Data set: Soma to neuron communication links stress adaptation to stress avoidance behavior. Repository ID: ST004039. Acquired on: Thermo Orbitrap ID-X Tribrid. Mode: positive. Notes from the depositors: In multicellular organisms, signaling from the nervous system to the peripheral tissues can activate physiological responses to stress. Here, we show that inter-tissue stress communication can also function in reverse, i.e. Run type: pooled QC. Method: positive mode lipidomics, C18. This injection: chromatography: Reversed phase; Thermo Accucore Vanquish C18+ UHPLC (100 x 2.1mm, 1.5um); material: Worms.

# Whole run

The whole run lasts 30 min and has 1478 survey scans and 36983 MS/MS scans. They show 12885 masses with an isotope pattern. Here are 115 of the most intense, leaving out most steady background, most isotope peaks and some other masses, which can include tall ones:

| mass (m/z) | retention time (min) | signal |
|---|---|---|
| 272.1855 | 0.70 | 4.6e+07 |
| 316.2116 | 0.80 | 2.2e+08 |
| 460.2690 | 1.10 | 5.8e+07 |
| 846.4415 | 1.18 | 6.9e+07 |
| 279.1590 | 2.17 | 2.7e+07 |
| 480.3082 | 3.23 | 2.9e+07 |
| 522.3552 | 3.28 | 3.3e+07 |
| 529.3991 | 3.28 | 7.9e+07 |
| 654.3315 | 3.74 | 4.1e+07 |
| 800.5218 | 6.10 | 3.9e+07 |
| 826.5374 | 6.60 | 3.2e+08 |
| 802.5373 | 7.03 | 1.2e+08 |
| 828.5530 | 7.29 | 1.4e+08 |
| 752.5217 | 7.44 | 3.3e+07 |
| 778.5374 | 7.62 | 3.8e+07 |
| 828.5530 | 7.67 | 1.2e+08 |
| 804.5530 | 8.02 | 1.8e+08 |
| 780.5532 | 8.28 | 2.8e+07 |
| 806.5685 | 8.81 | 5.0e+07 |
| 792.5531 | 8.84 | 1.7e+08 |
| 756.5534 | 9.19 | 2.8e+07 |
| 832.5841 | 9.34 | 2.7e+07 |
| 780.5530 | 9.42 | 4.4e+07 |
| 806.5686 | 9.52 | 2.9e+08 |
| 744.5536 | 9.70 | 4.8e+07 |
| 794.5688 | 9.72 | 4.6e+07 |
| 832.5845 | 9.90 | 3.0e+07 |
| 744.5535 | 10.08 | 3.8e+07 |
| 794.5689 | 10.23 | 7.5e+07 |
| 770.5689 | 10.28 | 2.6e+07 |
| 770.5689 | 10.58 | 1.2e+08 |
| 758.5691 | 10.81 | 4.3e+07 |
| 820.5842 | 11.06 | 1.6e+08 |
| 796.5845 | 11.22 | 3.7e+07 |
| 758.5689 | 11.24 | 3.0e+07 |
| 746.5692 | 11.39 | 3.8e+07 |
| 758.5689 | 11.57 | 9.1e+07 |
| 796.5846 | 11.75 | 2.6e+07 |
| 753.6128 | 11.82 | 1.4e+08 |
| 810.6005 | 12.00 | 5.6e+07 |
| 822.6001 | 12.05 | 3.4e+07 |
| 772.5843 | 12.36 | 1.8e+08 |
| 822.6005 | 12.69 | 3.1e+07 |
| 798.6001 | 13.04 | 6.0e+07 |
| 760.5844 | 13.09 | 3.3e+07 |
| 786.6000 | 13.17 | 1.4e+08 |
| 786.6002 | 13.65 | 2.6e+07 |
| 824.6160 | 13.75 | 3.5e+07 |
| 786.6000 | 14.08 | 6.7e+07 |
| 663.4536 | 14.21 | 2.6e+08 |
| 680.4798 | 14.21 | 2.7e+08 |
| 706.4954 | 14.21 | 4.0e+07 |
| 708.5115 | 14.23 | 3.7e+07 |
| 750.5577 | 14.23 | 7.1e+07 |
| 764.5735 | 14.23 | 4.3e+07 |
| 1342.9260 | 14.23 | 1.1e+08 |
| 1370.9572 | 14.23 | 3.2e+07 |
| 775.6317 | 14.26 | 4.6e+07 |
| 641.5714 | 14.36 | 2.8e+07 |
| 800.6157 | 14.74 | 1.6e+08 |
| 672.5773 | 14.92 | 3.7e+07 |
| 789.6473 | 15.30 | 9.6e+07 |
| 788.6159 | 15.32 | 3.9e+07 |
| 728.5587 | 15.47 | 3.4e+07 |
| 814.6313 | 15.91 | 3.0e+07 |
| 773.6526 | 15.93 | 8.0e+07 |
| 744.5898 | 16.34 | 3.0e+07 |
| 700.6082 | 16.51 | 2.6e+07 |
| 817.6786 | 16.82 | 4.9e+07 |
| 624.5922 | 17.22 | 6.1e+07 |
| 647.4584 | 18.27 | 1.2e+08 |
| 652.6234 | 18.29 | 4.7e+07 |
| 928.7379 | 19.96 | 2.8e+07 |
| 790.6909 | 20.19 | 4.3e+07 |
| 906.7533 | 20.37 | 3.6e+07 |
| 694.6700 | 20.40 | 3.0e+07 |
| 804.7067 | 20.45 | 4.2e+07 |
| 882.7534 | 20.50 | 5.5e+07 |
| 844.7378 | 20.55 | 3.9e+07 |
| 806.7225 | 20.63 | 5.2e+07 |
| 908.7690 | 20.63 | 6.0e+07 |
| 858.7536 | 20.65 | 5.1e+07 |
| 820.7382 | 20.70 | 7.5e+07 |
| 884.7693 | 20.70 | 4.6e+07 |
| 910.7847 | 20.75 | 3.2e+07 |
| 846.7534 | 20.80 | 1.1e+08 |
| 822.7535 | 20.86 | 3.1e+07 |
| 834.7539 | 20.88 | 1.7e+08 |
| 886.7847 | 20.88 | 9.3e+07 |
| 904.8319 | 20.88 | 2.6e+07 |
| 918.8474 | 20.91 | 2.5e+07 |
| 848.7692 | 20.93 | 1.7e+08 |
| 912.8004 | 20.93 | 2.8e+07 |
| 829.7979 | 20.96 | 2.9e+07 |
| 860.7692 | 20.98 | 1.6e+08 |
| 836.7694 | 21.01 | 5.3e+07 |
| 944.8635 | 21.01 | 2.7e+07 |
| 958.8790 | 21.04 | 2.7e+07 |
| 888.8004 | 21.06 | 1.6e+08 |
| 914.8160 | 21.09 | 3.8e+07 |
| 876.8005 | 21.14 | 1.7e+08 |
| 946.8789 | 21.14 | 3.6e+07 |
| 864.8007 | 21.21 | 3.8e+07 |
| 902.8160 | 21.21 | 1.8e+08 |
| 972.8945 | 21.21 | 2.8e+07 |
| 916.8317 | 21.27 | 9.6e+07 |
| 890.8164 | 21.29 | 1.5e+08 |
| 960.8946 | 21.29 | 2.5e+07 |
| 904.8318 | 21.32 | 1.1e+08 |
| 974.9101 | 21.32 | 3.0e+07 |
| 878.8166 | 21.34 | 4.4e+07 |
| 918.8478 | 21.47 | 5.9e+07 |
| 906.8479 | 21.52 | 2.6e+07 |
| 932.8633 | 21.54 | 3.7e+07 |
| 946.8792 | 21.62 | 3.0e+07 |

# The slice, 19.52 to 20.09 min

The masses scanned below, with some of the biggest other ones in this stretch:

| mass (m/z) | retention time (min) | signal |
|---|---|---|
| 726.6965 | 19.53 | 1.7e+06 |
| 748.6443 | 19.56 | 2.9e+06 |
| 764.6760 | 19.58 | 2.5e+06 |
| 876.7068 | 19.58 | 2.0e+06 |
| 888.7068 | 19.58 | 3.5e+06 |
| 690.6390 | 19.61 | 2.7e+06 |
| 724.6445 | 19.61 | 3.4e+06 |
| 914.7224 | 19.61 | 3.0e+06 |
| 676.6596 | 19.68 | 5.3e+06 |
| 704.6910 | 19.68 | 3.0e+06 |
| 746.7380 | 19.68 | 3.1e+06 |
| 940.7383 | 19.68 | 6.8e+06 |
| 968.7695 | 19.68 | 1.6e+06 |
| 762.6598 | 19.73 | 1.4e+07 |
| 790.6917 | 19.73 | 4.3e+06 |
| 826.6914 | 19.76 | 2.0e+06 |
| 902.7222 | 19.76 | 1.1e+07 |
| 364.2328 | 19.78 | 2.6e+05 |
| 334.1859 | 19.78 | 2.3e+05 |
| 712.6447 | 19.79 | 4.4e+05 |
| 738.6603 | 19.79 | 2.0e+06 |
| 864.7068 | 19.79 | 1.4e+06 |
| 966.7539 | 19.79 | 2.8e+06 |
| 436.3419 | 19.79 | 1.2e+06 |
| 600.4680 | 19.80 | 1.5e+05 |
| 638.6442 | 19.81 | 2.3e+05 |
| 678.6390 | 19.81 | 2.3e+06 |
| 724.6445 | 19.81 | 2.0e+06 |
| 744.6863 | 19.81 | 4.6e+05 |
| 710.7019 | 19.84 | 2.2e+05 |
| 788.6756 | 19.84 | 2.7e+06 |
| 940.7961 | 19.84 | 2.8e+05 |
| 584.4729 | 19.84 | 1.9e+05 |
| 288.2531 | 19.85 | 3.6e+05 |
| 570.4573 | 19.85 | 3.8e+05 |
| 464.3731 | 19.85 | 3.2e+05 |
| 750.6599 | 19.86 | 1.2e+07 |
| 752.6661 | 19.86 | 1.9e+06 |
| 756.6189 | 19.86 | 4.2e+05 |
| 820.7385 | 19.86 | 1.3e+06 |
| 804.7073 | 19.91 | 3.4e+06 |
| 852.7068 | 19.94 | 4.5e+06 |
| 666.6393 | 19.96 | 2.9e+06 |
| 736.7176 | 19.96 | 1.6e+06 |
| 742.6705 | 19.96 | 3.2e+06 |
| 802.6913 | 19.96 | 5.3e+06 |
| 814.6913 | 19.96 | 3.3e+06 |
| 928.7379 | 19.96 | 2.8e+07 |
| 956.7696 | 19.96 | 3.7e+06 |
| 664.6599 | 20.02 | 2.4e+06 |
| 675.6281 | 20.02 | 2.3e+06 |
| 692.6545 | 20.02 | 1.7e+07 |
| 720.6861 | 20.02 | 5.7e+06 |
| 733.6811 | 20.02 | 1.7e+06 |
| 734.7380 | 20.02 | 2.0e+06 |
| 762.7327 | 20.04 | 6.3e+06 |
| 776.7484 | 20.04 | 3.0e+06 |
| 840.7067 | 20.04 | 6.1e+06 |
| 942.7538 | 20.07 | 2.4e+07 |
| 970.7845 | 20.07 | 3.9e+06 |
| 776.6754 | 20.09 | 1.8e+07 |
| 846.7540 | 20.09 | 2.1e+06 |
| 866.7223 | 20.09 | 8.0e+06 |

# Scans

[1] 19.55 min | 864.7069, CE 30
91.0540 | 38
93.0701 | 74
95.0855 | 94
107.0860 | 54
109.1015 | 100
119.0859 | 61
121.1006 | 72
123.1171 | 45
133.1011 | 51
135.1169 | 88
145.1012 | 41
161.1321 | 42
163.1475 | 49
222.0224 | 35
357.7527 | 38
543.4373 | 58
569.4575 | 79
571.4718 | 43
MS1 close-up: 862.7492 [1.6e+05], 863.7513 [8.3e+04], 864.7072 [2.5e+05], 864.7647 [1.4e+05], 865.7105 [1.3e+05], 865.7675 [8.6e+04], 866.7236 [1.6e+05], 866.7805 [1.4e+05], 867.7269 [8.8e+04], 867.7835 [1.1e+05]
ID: Likely formula C55H90O6 ([M+NH4]+, ion C55H94NO6+). Class: Glycerolipids.
Peak assignments:
- 571.4718 = C37H63O4+
- 163.1475 = C12H19+
- 161.1321 = C12H17+
- 145.1012 = C11H13+
- 135.1169 = C10H15+
- 133.1011 = C10H13+
- 123.1171 = C9H15+
- 121.1006 = C9H13+
- 119.0859 = C9H11+
- 109.1015 = C8H13+
- 107.0860 = C8H11+
- 95.0855 = C7H11+
- 93.0701 = C7H9+
- 91.0540 = C7H7+

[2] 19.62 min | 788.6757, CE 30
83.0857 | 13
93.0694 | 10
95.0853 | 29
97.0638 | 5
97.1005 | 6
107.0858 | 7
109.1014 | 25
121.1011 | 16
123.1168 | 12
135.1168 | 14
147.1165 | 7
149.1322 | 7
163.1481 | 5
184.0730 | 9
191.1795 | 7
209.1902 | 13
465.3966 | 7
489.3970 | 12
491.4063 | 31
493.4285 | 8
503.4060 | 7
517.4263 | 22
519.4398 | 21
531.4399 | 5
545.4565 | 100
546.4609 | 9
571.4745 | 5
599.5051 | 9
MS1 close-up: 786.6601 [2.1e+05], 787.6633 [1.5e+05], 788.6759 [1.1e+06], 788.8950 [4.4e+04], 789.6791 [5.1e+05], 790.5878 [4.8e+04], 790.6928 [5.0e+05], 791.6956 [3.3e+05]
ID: [M+NH4]+ of TG 46:4, C49H86O6 (rule-based lipid annotation).
Peak assignments:
- 545.4565 = C35H61O4+
- 531.4399 = C34H59O4+
- 519.4398 = C33H59O4+
- 209.1902 = C14H25O+
- 191.1795 = C14H23+
- 163.1481 = C12H19+
- 149.1322 = C11H17+
- 147.1165 = C11H15+
- 135.1168 = C10H15+
- 123.1168 = C9H15+
- 121.1011 = C9H13+
- 109.1014 = C8H13+
- 107.0858 = C8H11+
- 97.1005 = C7H13+
- 97.0638 = C6H9O+
- 95.0853 = C7H11+
- 93.0694 = C7H9+
- 83.0857 = C6H11+

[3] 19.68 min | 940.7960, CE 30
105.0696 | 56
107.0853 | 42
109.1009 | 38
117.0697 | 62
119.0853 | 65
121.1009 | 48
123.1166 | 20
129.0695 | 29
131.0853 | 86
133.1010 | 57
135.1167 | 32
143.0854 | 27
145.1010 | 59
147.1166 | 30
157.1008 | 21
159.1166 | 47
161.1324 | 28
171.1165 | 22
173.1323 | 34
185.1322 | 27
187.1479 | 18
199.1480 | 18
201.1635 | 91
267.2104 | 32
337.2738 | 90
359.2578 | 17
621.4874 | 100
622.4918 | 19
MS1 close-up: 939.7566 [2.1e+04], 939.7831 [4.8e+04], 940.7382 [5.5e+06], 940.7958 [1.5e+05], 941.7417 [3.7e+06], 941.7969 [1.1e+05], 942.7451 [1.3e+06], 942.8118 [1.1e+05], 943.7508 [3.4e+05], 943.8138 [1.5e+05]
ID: Best ion formula, uncertain: C59H106NO7+. The spectrum may be mixed.
Peak assignments:
- 359.2578 = C23H35O3+
- 337.2738 = C21H37O3+
- 267.2104 = C20H27+
- 201.1635 = C15H21+
- 199.1480 = C15H19+
- 187.1479 = C14H19+
- 185.1322 = C14H17+
- 173.1323 = C13H17+
- 171.1165 = C13H15+
- 161.1324 = C12H17+
- 159.1166 = C12H15+
- 157.1008 = C12H13+
- 147.1166 = C11H15+
- 145.1010 = C11H13+
- 143.0854 = C11H11+
- 135.1167 = C10H15+
- 133.1010 = C10H13+
- 131.0853 = C10H11+
- 129.0695 = C10H9+
- 123.1166 = C9H15+
- 121.1009 = C9H13+
- 119.0853 = C9H11+
- 117.0697 = C9H9+
- 109.1009 = C8H13+
- 107.0853 = C8H11+
- 105.0696 = C8H9+

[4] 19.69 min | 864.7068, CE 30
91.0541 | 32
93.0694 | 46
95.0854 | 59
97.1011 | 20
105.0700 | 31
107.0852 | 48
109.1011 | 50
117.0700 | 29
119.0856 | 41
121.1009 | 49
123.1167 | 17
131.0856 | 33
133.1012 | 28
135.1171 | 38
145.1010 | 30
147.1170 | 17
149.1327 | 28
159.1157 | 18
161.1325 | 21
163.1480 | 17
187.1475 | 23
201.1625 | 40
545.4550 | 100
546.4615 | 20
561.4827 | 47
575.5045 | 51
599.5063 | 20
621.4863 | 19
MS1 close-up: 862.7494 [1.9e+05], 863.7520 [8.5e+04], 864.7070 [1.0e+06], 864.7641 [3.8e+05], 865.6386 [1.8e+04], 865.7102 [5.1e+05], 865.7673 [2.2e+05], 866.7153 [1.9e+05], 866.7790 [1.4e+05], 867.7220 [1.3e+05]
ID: Composition C55H94NO6+; not identified further. Class: Glycerolipids.
Peak assignments:
- 621.4863 = C41H65O4+
- 599.5063 = C42H65NO+•
- 575.5045 = C40H65NO+•
- 545.4550 = C35H61O4+
- 201.1625 = C15H21+
- 187.1475 = C14H19+
- 163.1480 = C12H19+
- 161.1325 = C12H17+
- 159.1157 = C12H15+
- 149.1327 = C11H17+
- 147.1170 = C11H15+
- 145.1010 = C11H13+
- 135.1171 = C10H15+
- 133.1012 = C10H13+
- 131.0856 = C10H11+
- 123.1167 = C9H15+
- 121.1009 = C9H13+
- 119.0856 = C9H11+
- 117.0700 = C9H9+
- 109.1011 = C8H13+
- 107.0852 = C8H11+
- 105.0700 = C8H9+
- 97.1011 = C7H13+
- 95.0854 = C7H11+
- 93.0694 = C7H9+
- 91.0541 = C7H7+

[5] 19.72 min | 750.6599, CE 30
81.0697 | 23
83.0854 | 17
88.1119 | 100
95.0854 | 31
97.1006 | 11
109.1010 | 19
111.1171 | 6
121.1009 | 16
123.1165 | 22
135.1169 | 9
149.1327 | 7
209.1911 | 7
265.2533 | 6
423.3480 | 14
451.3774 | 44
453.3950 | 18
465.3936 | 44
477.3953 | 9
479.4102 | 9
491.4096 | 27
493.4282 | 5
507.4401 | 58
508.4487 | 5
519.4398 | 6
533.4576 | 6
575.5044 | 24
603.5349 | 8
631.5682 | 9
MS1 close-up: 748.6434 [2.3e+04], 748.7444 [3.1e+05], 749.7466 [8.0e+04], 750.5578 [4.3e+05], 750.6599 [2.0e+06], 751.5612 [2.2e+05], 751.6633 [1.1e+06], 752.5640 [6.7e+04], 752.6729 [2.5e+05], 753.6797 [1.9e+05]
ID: Composition C46H88NO6+; not identified further. Class: Glycerolipids.
Peak assignments:
- 603.5349 = C39H71O4+ loss of C7H17NO2
- 519.4398 = C33H59O4+
- 507.4401 = C32H59O4+
- 491.4096 = C31H55O4+
- 465.3936 = C29H53O4+
- 451.3774 = C28H51O4+
- 149.1327 = C11H17+
- 135.1169 = C10H15+
- 123.1165 = C9H15+
- 121.1009 = C9H13+
- 111.1171 = C8H15+
- 109.1010 = C8H13+
- 97.1006 = C7H13+
- 95.0854 = C7H11+
- 83.0854 = C6H11+
- 81.0697 = C6H9+

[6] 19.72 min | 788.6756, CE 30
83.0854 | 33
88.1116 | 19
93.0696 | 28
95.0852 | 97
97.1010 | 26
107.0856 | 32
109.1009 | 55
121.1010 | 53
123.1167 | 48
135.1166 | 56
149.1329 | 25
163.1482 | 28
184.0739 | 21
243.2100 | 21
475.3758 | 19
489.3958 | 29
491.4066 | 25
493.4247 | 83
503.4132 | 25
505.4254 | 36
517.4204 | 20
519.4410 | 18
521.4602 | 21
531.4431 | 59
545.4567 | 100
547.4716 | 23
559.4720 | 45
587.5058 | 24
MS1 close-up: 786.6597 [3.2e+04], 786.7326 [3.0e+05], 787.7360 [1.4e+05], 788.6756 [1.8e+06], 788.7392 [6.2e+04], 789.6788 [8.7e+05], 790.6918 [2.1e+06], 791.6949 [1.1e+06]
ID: Composition C49H90NO6+; not identified further. Class: Glycerolipids.
Peak assignments:
- 559.4720 = C36H63O4+
- 547.4716 = C35H63O4+
- 545.4567 = C35H61O4+
- 519.4410 = C33H59O4+
- 505.4254 = C32H57O4+
- 493.4247 = C31H57O4+
- 475.3758 = C30H51O4+
- 243.2100 = C18H27+
- 163.1482 = C12H19+
- 149.1329 = C11H17+
- 135.1166 = C10H15+
- 123.1167 = C9H15+
- 121.1010 = C9H13+
- 109.1009 = C8H13+
- 107.0856 = C8H11+
- 97.1010 = C7H13+
- 95.0852 = C7H11+
- 93.0696 = C7H9+
- 83.0854 = C6H11+

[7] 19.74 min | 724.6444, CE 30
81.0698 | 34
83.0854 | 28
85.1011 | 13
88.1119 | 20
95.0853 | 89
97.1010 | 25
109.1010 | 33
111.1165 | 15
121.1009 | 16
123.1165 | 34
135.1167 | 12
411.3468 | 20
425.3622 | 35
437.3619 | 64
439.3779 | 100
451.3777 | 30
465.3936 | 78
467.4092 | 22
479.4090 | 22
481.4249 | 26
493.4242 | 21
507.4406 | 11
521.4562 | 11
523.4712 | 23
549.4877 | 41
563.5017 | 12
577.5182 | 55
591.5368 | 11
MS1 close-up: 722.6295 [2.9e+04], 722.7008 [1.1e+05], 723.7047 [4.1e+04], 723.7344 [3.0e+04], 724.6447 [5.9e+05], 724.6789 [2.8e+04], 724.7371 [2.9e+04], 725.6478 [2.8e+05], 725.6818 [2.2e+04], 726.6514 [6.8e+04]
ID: Composition C44H86NO6+; not identified further. Class: Glycerolipids.
Peak assignments:
- 591.5368 = C41H69NO+•
- 577.5182 = C37H69O4+ loss of C7H17NO2
- 563.5017 = C36H67O4+ loss of C8H19NO2
- 549.4877 = C35H65O4+ loss of C9H21NO2
- 523.4712 = C33H63O4+
- 521.4562 = C33H61O4+
- 507.4406 = C32H59O4+
- 493.4242 = C31H57O4+
- 481.4249 = C30H57O4+
- 479.4090 = C30H55O4+
- 467.4092 = C29H55O4+
- 465.3936 = C29H53O4+
- 451.3777 = C28H51O4+
- 439.3779 = C27H51O4+
- 437.3619 = C27H49O4+
- 425.3622 = C26H49O4+
- 411.3468 = C25H47O4+
- 135.1167 = C10H15+
- 123.1165 = C9H15+
- 121.1009 = C9H13+
- 111.1165 = C8H15+
- 109.1010 = C8H13+
- 97.1010 = C7H13+
- 95.0853 = C7H11+
- 85.1011 = C6H13+
- 83.0854 = C6H11+
- 81.0698 = C6H9+

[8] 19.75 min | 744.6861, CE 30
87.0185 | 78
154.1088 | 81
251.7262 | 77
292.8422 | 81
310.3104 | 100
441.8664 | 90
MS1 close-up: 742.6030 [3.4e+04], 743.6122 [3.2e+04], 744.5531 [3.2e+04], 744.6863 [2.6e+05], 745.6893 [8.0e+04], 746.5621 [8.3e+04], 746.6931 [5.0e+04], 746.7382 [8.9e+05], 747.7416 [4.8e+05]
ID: Best ion formula, uncertain: C48H90NO4+. A better scan would help confirm this. Some main peaks are unassigned, so the spectrum may be mixed.

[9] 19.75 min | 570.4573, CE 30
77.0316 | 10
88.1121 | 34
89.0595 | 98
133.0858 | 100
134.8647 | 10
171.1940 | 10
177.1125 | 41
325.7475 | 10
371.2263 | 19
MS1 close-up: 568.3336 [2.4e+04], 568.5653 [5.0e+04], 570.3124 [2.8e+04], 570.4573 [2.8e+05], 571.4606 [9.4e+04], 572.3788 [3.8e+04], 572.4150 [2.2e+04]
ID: Composition C29H64NO9+; not identified further. Class: Organooxygen compounds.
Peak assignments:
- 371.2263 = C16H35O9+ loss of C13H29N
- 177.1125 = C8H17O4+
- 133.0858 = C6H13O3+
- 89.0595 = C4H9O2+

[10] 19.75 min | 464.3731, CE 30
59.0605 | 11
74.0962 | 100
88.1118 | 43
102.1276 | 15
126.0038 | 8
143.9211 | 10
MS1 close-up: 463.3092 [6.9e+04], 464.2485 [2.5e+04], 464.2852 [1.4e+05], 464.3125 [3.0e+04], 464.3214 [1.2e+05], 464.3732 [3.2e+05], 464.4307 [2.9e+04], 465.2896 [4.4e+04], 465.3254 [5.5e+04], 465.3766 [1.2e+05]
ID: Composition C28H50NO4+; not identified further.
Peak assignments:
- 102.1276 = C6H16N+
- 88.1118 = C5H14N+
- 74.0962 = C4H12N+

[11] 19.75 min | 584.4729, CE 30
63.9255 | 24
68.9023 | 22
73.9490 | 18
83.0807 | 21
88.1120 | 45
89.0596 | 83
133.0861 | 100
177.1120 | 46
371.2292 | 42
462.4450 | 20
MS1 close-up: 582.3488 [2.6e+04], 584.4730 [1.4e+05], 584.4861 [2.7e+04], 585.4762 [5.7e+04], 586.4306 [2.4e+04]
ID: Composition C30H66NO9+; not identified further. Class: Organooxygen compounds.
Peak assignments:
- 177.1120 = C8H17O4+
- 133.0861 = C6H13O3+
- 89.0596 = C4H9O2+

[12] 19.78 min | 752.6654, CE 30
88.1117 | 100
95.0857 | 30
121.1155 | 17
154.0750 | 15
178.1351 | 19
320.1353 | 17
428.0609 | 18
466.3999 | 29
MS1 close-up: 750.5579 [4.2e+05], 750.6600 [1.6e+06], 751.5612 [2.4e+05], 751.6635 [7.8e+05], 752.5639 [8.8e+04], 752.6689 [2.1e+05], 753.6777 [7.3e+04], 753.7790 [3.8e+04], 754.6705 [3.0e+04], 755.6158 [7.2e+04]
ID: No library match. Formula: undetermined. Low-mass fragments fit 95.0857 C7H11+, 88.1117 C5H14N+.

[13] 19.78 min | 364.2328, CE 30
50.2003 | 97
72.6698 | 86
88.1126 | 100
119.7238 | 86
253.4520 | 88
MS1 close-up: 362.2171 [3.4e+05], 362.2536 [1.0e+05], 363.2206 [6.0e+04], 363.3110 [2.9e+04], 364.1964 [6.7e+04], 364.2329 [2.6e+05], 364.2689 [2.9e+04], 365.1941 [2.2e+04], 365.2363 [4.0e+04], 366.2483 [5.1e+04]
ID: Best ion formula, uncertain: C17H34NO7+. This ion alone may not settle the call. Some main peaks are unassigned, so the spectrum may be mixed.

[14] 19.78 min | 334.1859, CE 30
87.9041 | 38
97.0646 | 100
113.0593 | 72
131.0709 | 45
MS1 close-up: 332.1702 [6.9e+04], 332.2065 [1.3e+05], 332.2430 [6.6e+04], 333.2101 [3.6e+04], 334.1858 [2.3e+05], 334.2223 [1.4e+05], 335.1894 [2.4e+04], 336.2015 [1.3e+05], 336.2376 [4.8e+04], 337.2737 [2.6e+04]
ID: Best ion formula, uncertain: C15H28NO7+. A better scan would help confirm this.
Peak assignments:
- 131.0709 = C6H11O3+
- 113.0593 = C6H9O2+
- 97.0646 = C6H9O+

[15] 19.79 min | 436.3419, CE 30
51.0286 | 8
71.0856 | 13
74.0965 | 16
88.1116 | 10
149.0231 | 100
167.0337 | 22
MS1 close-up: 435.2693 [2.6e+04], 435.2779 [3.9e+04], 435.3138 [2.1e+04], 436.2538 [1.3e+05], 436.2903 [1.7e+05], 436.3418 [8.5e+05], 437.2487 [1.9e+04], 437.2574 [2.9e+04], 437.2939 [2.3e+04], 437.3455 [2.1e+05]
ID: Likely formula C26H42O4 ([M+NH4]+, ion C26H46NO4+). Class: Benzene and substituted derivatives.
Peak assignments:
- 167.0337 = C8H7O4+
- 149.0231 = C8H5O3+
- 71.0856 = C5H11+

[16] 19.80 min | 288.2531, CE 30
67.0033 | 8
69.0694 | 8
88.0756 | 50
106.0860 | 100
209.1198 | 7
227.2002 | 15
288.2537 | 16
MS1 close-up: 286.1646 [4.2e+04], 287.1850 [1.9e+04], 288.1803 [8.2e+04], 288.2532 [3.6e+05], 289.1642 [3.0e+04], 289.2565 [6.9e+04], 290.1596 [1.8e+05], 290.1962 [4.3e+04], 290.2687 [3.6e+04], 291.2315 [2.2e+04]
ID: [M+H]+ of C16H33NO3: Lauryl diethanolamide, CCCCCCCCCCCC(=O)N(CCO)CCO, or an isomer much like it. Class: Fatty Acyls.
Peak assignments:
- 288.2537 = C16H34NO3+ (precursor)
- 227.2002 = C14H27O2+ loss of C2H7NO
- 106.0860 = C4H12NO2+ loss of C12H22O
- 88.0756 = C4H10NO+
- 69.0694 = C5H9+
Candidates for C16H33NO3 [M+H]+, with the chance of each:
- Lauryl diethanolamide, CCCCCCCCCCCC(=O)N(CCO)CCO (0.16)
- other (0.84)

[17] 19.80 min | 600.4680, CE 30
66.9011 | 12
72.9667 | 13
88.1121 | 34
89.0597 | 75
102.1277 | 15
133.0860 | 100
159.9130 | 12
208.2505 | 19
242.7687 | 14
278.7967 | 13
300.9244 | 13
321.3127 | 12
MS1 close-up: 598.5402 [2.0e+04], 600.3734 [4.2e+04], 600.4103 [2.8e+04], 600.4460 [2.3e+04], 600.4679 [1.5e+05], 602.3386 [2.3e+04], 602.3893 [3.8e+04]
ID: Composition C30H66NO10+; not identified further. Class: Organooxygen compounds. A better scan would help confirm this.
Peak assignments:
- 133.0860 = C6H13O3+
- 89.0597 = C4H9O2+

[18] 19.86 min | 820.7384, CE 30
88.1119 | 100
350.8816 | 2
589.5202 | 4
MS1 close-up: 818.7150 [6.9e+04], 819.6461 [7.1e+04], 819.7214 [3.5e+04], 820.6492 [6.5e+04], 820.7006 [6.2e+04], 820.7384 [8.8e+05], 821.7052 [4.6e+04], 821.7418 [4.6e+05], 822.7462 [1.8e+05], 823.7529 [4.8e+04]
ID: Best ion formula, uncertain: C51H98NO6+.

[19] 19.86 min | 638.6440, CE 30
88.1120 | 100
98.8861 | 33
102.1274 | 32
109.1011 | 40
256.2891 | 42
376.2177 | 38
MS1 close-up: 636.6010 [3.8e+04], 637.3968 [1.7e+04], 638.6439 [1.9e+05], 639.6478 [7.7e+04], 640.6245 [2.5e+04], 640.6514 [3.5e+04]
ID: Probably Cer 41:0;O2, C41H83NO3, as [M+H]+. A better scan would help confirm this.
Peak assignments:
- 109.1011 = C8H13+
- 102.1274 = C6H16N+
- 88.1120 = C5H14N+

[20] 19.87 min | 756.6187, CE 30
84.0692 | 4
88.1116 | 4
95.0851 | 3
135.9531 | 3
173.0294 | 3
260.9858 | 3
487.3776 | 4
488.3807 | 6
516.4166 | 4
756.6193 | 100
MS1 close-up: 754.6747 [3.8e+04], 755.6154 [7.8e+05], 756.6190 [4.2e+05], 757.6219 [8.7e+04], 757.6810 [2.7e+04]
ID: Composition C46H84NaO6+; not identified further. The selected precursor is its M+1 isotope peak.

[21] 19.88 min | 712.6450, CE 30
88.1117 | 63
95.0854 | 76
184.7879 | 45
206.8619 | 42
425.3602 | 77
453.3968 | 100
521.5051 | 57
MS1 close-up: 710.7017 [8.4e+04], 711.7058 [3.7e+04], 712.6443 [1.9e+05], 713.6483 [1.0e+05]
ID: Best ion formula, uncertain: C43H86NO6+.

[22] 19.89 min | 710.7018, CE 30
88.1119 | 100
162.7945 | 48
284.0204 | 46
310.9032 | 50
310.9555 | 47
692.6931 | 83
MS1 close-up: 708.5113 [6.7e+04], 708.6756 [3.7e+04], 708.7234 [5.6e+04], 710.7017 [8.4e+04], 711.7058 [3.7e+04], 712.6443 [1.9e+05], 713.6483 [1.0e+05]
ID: Best ion formula, uncertain: C45H92NO4+. Some main peaks are unassigned, so the spectrum may be mixed.

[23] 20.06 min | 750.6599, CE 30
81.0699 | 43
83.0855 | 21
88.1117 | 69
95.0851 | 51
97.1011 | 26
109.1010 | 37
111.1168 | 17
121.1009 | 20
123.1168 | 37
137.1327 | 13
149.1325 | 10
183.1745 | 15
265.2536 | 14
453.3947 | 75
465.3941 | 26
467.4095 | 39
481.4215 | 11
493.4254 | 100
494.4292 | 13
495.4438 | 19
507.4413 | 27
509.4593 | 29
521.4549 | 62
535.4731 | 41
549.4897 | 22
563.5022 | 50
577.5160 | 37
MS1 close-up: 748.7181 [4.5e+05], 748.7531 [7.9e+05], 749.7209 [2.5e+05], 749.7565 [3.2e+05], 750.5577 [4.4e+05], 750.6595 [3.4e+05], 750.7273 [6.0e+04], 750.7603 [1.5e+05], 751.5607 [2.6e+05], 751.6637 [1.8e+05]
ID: Composition C46H88NO6+; not identified further. Class: Glycerolipids.
Peak assignments:
- 563.5022 = C36H67O4+ loss of C10H21NO2
- 521.4549 = C33H61O4+
- 507.4413 = C32H59O4+
- 493.4254 = C31H57O4+
- 467.4095 = C29H55O4+
- 465.3941 = C29H53O4+
- 183.1745 = C12H23O+
- 149.1325 = C11H17+
- 137.1327 = C10H17+
- 123.1168 = C9H15+
- 121.1009 = C9H13+
- 111.1168 = C8H15+
- 109.1010 = C8H13+
- 97.1011 = C7H13+
- 95.0851 = C7H11+
- 83.0855 = C6H11+
- 81.0699 = C6H9+

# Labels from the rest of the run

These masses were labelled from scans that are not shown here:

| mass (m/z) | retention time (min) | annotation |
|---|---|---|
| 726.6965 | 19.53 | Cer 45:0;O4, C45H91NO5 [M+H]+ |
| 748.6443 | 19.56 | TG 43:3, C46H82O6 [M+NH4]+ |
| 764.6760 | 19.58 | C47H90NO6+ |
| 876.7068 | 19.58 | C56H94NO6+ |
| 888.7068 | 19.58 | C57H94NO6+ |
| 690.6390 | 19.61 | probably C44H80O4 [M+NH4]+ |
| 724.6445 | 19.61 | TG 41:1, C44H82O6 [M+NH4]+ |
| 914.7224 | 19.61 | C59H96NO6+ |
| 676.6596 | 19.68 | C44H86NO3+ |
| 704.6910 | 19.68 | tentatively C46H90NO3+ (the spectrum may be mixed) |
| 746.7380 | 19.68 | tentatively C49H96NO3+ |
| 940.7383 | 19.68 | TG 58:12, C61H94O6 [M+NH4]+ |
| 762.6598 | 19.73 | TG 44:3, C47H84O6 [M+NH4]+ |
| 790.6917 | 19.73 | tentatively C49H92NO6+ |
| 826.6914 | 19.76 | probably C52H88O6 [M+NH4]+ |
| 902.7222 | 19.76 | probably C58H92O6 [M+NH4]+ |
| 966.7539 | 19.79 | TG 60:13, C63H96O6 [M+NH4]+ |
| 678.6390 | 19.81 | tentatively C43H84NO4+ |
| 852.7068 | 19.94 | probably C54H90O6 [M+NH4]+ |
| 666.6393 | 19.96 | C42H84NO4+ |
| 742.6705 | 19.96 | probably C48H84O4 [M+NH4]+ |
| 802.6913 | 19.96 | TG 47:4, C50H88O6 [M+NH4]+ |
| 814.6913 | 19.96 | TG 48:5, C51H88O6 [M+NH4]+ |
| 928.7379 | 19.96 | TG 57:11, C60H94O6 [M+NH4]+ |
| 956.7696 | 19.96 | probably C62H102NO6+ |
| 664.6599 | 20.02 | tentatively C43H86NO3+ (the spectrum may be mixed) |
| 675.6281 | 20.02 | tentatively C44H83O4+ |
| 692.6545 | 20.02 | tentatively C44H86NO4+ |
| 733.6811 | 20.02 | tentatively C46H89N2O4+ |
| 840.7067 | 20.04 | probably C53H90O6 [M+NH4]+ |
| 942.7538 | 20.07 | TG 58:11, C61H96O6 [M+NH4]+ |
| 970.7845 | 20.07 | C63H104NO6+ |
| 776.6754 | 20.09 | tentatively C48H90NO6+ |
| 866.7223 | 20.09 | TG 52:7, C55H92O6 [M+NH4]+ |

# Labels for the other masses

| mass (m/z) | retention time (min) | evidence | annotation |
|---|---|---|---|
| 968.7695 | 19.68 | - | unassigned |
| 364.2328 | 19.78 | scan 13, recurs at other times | tentatively C17H34NO7+ (the spectrum may be mixed) (perhaps background, or a peak's tail) |
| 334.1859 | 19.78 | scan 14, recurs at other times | tentatively C15H28NO7+ (perhaps background, or a peak's tail) |
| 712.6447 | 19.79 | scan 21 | tentatively C43H86NO6+ |
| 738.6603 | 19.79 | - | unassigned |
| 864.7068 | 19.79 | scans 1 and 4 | probably C55H90O6 [M+NH4]+ |
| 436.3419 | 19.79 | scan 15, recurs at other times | probably C26H42O4 [M+NH4]+ (perhaps background, or a peak's tail) |
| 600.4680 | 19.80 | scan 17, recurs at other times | probably C30H66NO10+ (perhaps background, or a peak's tail) |
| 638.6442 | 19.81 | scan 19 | likely Cer 41:0;O2, C41H83NO3 [M+H]+ |
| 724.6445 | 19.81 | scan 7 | C44H86NO6+ |
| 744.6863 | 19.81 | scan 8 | tentatively C48H90NO4+ (the spectrum may be mixed) |
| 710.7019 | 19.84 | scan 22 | tentatively C45H92NO4+ (the spectrum may be mixed) |
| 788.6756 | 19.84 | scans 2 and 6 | TG 46:4, C49H86O6 [M+NH4]+ |
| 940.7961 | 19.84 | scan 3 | tentatively C59H106NO7+ (the spectrum may be mixed) |
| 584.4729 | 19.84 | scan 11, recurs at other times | C30H66NO9+ (perhaps background, or a peak's tail) |
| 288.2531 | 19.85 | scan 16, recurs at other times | Lauryl diethanolamide or an isomer, C16H33NO3 [M+H]+, usually a lab contaminant (perhaps background, or a peak's tail) |
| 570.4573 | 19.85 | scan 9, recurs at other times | C29H64NO9+ (perhaps background, or a peak's tail) |
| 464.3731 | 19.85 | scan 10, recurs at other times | C28H50NO4+ (perhaps background, or a peak's tail) |
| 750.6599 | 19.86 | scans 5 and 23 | C46H88NO6+ |
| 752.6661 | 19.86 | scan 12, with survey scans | probably an isotope peak of 750.6599 |
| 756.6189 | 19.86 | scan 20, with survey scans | probably an isotope peak of 755.6152 |
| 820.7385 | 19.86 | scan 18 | tentatively C51H98NO6+ |
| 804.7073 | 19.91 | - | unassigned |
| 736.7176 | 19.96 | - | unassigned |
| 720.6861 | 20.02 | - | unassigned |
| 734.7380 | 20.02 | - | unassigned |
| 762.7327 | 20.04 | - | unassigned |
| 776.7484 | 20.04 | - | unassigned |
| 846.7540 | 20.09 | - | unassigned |